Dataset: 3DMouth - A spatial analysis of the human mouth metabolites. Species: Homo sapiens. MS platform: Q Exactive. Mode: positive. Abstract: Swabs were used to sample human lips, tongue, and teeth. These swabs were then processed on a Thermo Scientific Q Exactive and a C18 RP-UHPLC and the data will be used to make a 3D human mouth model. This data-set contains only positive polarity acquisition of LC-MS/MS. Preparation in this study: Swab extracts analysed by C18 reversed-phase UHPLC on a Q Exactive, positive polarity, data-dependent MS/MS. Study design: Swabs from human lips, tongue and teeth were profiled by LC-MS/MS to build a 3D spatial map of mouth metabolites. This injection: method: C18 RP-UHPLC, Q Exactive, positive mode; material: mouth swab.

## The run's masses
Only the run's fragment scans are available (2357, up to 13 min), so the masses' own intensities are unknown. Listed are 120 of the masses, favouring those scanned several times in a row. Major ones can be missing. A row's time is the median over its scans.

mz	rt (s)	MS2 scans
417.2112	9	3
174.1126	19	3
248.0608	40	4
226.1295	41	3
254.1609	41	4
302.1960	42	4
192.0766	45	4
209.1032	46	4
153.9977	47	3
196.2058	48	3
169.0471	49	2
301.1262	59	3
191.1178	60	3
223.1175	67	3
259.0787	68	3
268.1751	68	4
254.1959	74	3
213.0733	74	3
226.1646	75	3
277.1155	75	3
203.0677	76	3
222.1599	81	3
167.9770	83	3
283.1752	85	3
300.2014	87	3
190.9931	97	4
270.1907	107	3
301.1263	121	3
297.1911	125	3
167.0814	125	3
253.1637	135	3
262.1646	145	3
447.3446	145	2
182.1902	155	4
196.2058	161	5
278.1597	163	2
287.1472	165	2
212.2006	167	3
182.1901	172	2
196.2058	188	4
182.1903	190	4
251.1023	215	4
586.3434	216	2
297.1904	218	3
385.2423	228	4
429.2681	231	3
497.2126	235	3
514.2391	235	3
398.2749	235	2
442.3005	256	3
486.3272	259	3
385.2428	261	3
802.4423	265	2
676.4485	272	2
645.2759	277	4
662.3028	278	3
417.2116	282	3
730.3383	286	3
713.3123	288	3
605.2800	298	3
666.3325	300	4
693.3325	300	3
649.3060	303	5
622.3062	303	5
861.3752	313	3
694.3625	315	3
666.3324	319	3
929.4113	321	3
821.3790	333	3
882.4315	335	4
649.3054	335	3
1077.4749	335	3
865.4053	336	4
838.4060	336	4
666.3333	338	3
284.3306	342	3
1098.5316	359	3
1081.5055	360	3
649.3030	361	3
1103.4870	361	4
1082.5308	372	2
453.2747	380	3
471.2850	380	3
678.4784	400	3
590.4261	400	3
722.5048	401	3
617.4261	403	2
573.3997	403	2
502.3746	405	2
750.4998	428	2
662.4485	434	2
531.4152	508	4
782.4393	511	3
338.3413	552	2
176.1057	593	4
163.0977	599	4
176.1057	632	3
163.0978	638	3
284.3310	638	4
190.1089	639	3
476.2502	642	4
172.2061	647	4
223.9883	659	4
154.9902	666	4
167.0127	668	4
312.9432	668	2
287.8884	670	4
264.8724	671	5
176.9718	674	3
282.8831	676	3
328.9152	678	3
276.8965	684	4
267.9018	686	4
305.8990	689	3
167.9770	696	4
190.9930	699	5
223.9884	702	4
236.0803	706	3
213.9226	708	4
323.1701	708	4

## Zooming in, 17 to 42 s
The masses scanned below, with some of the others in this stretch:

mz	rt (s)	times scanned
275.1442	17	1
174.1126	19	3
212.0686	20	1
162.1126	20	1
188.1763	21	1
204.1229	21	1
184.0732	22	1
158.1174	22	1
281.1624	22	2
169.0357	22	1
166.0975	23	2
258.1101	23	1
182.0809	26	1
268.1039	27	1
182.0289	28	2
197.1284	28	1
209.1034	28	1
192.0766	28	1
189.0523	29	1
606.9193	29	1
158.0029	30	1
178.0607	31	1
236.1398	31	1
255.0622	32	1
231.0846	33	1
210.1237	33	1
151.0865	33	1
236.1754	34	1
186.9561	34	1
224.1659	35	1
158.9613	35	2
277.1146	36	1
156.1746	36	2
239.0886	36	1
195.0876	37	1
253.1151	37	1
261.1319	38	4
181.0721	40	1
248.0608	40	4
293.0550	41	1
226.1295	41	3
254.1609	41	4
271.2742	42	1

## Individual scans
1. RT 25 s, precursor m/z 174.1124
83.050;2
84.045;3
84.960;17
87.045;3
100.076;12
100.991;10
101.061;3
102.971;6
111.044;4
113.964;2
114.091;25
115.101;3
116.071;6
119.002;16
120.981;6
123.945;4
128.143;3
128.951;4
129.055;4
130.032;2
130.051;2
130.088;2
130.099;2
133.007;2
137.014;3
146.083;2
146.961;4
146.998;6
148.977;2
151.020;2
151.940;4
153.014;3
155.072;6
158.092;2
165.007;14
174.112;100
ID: Likely formula C8H15NO3 ([M+H]+, ion C8H16NO3+).

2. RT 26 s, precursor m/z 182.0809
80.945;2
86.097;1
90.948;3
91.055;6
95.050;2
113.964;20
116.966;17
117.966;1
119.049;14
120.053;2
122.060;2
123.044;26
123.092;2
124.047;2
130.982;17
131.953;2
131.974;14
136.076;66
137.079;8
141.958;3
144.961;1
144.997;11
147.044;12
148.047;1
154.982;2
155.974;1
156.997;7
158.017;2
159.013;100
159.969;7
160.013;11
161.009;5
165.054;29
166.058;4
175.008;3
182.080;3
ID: Composition C9H12NO3+; not identified further. A better scan would help confirm this. Much of the strong signal is not assigned to this ion.

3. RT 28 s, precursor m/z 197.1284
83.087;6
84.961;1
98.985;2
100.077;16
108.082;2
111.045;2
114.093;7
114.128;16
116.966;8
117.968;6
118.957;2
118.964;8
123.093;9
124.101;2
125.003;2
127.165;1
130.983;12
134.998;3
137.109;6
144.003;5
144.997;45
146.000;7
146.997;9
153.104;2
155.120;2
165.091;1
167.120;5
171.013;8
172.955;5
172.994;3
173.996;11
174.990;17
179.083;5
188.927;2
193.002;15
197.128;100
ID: Ion formula probably C10H17N2O2+. A better scan would help confirm this.

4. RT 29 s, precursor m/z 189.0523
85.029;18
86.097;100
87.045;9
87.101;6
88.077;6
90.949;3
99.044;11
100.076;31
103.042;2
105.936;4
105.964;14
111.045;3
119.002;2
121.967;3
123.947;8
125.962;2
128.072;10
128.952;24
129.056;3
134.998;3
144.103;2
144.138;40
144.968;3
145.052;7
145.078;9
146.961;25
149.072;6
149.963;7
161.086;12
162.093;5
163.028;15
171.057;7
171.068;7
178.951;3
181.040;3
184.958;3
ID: Small ions: 87.045 C4H7O2+, 85.029 C4H5O2+. No confident formula. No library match.

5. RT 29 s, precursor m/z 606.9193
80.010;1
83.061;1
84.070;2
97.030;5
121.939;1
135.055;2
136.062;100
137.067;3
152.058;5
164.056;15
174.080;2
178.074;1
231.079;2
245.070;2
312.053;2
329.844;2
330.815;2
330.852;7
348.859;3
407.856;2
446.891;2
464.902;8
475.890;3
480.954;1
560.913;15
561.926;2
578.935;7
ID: Losses from the precursor: CH2O2 to 560.913. Small ions: 97.030 C5H5O2+. No confident formula. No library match.

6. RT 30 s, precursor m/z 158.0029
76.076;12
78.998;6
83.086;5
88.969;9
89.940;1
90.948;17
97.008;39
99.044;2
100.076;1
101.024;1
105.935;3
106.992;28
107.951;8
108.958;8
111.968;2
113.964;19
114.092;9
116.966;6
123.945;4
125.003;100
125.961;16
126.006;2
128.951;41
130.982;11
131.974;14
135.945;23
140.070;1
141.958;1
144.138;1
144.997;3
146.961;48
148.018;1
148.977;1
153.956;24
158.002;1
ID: Reads as inorganic or metal-containing ion. A better scan would help confirm this. Confidence 0.78.

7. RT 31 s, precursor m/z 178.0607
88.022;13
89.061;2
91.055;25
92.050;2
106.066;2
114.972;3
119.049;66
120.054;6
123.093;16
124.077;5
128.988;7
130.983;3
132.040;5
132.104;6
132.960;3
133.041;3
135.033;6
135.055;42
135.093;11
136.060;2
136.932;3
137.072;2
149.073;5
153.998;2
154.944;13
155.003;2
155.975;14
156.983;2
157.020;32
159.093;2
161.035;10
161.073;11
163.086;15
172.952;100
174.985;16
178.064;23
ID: Likely formula C8H7N3O2 ([M+H]+, ion C8H8N3O2+).

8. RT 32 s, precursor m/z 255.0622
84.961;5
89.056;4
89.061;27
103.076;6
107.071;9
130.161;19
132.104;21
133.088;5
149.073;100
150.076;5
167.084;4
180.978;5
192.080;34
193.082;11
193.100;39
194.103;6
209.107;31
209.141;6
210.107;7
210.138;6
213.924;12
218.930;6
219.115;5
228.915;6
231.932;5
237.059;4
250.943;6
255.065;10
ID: Small ions: 89.061 C4H9O2+. No confident formula. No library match.

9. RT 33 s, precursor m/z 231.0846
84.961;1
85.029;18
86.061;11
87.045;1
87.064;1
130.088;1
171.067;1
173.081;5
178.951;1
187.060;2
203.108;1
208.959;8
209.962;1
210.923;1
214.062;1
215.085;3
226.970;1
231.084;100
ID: Ion formula probably C9H12N4NaO2+. A better scan would help confirm this. Confidence 0.76.
Assigned peaks: 85.029 C4H5O2+ (C5H7N4Na lost); 86.061 C4H8NO+ (C5H4N3NaO lost); 171.067 C9H7N4+; 173.081 C7H10N4Na+ (C2H2O2 lost); 187.060 C7H8N4NaO+ (C2H4O lost); 231.084 C9H12N4NaO2+ precursor

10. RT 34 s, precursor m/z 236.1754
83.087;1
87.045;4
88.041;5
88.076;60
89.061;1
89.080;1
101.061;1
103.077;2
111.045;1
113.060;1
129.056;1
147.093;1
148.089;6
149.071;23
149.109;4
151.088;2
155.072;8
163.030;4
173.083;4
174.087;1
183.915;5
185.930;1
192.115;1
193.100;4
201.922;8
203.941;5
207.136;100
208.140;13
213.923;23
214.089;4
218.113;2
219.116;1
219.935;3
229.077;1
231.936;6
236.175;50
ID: Small ions: 88.076 C4H10NO+. Tentative formulas, best first: C13H22N3O+ 0.18. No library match.

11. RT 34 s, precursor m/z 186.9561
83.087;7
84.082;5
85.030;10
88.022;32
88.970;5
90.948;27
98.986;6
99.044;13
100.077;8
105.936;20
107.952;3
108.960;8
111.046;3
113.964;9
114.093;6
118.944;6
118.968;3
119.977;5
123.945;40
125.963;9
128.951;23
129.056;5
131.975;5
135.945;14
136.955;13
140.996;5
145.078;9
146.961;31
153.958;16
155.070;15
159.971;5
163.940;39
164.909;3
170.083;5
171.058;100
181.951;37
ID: Reads as inorganic or metal-containing ion. Confidence 0.80.

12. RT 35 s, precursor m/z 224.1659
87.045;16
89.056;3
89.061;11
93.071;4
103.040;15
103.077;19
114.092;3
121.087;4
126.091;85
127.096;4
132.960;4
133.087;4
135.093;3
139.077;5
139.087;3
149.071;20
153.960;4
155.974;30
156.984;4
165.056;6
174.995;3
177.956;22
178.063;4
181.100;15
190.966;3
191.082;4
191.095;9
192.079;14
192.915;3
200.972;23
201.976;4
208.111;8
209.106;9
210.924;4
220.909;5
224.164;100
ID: Ion formula probably C13H22NO2+.

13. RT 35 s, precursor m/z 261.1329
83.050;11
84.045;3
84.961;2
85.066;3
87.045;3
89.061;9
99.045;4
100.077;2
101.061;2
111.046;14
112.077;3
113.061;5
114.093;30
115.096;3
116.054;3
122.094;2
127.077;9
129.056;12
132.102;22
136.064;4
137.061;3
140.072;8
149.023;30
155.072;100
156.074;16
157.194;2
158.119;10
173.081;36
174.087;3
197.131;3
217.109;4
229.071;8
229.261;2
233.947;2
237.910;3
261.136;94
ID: Reads as magnesium adduct ion (MgC12H19N3O2+). Confidence 0.65.

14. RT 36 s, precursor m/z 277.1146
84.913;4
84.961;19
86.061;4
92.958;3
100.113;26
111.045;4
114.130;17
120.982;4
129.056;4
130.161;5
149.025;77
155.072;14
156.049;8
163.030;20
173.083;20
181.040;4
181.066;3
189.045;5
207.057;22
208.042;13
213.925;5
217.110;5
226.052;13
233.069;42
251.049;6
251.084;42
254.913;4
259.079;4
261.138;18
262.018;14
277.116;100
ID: Composition C12H18N2NaO4+; not identified further. Another ion of the same compound would help confirm this.

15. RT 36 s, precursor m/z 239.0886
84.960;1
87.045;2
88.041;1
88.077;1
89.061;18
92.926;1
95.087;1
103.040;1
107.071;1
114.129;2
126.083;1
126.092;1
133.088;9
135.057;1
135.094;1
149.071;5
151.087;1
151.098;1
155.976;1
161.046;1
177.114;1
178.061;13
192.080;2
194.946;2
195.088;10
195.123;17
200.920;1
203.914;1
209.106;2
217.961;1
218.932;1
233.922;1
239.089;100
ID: Tentatively Lactone G (AA-DEG), O=C1CCCCC(=O)OCCOCCO1 (C10H16O5, [M+Na]+). Another ion of the same compound would help confirm this. Confidence 0.58.
Assigned peaks: 87.045 C4H7O2+ (C6H9NaO3 lost); 89.061 C4H9O2+ (C6H7NaO3 lost); 95.087 C7H11+ (C3H5NaO5 lost); 103.040 C4H7O3+ (C6H9NaO2 lost); 107.071 C4H11O3+ (C6H5NaO2 lost); 239.089 C10H16NaO5+ precursor

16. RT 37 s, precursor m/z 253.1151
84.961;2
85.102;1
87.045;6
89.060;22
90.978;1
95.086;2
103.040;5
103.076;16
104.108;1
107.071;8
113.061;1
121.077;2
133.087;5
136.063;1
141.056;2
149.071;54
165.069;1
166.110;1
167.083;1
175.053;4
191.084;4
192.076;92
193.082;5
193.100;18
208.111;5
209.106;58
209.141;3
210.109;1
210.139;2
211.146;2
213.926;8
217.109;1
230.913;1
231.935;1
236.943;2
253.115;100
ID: Small ions: 107.071 C4H11O3+, 89.060 C4H9O2+, 87.045 C4H7O2+. No confident formula. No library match.

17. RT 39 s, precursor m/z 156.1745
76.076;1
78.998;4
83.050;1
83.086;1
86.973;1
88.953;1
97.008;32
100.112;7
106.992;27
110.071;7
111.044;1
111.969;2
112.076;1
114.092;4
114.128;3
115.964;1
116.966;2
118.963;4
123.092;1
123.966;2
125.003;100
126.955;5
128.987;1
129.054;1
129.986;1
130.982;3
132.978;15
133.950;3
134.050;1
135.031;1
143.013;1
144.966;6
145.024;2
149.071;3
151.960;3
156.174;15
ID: Composition C10H22N+; not identified further. Much of the strong signal is not assigned to this ion.

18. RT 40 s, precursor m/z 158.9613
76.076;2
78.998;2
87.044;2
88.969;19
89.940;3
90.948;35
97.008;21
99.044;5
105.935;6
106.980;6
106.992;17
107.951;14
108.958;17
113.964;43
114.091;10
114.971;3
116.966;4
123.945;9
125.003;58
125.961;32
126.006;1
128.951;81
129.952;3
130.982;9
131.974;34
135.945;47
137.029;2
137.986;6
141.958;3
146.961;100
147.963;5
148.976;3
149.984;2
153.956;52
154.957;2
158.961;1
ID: Reads as salt cluster ion. Confidence 0.80.

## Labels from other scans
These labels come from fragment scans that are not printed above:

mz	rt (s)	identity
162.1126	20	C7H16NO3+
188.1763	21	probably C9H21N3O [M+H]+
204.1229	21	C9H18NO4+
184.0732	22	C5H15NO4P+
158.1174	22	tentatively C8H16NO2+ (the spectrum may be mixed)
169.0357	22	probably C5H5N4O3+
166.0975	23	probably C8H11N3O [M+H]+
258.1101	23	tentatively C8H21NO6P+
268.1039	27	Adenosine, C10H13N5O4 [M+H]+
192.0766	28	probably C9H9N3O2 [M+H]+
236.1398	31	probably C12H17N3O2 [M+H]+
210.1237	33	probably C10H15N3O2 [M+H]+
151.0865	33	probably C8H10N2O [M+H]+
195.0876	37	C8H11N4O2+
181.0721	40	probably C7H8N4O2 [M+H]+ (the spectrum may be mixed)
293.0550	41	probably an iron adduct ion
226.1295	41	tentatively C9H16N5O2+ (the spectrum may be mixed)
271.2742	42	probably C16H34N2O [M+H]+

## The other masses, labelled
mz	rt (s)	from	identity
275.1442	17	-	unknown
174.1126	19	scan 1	probably C8H15NO3 [M+H]+
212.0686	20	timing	probably [M+K]+ of the molecule that gives 174.1126 (C8H15NO3)
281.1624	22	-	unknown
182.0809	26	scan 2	probably C9H12NO3+ (the spectrum may be mixed)
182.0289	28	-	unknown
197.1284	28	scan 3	tentatively C10H17N2O2+
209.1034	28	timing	probably [M+NH4]+ of the molecule that gives 192.0766 (C9H9N3O2)
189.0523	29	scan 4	unknown
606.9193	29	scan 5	unknown
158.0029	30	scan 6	probably an inorganic or metal-containing ion
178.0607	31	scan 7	probably C8H7N3O2 [M+H]+
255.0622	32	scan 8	unknown
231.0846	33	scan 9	tentatively C9H12N4NaO2+
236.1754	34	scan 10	unknown
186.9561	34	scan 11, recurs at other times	probably an inorganic or metal-containing ion (perhaps background, or a peak's tail)
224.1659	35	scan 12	tentatively C13H22NO2+
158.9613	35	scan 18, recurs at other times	probably a salt cluster ion (perhaps background, or a peak's tail)
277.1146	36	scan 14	probably C12H18N2NaO4+
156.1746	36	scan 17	probably C10H22N+ (the spectrum may be mixed)
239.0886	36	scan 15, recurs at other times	tentatively Lactone G (AA-DEG), C10H16O5 [M+Na]+, usually a lab contaminant (perhaps background, or a peak's tail)
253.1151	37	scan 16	unknown
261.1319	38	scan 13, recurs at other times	probably a magnesium adduct ion (perhaps background, or a peak's tail)
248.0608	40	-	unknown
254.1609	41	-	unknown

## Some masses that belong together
- At 19 s, 2 masses probably come from one molecule, C8H15NO3: 174.1126 [M+H]+ and 212.0686 [M+K]+.
- At 28 s, 2 masses probably come from one molecule, C9H9N3O2: 192.0766 [M+H]+ and 209.1034 [M+NH4]+.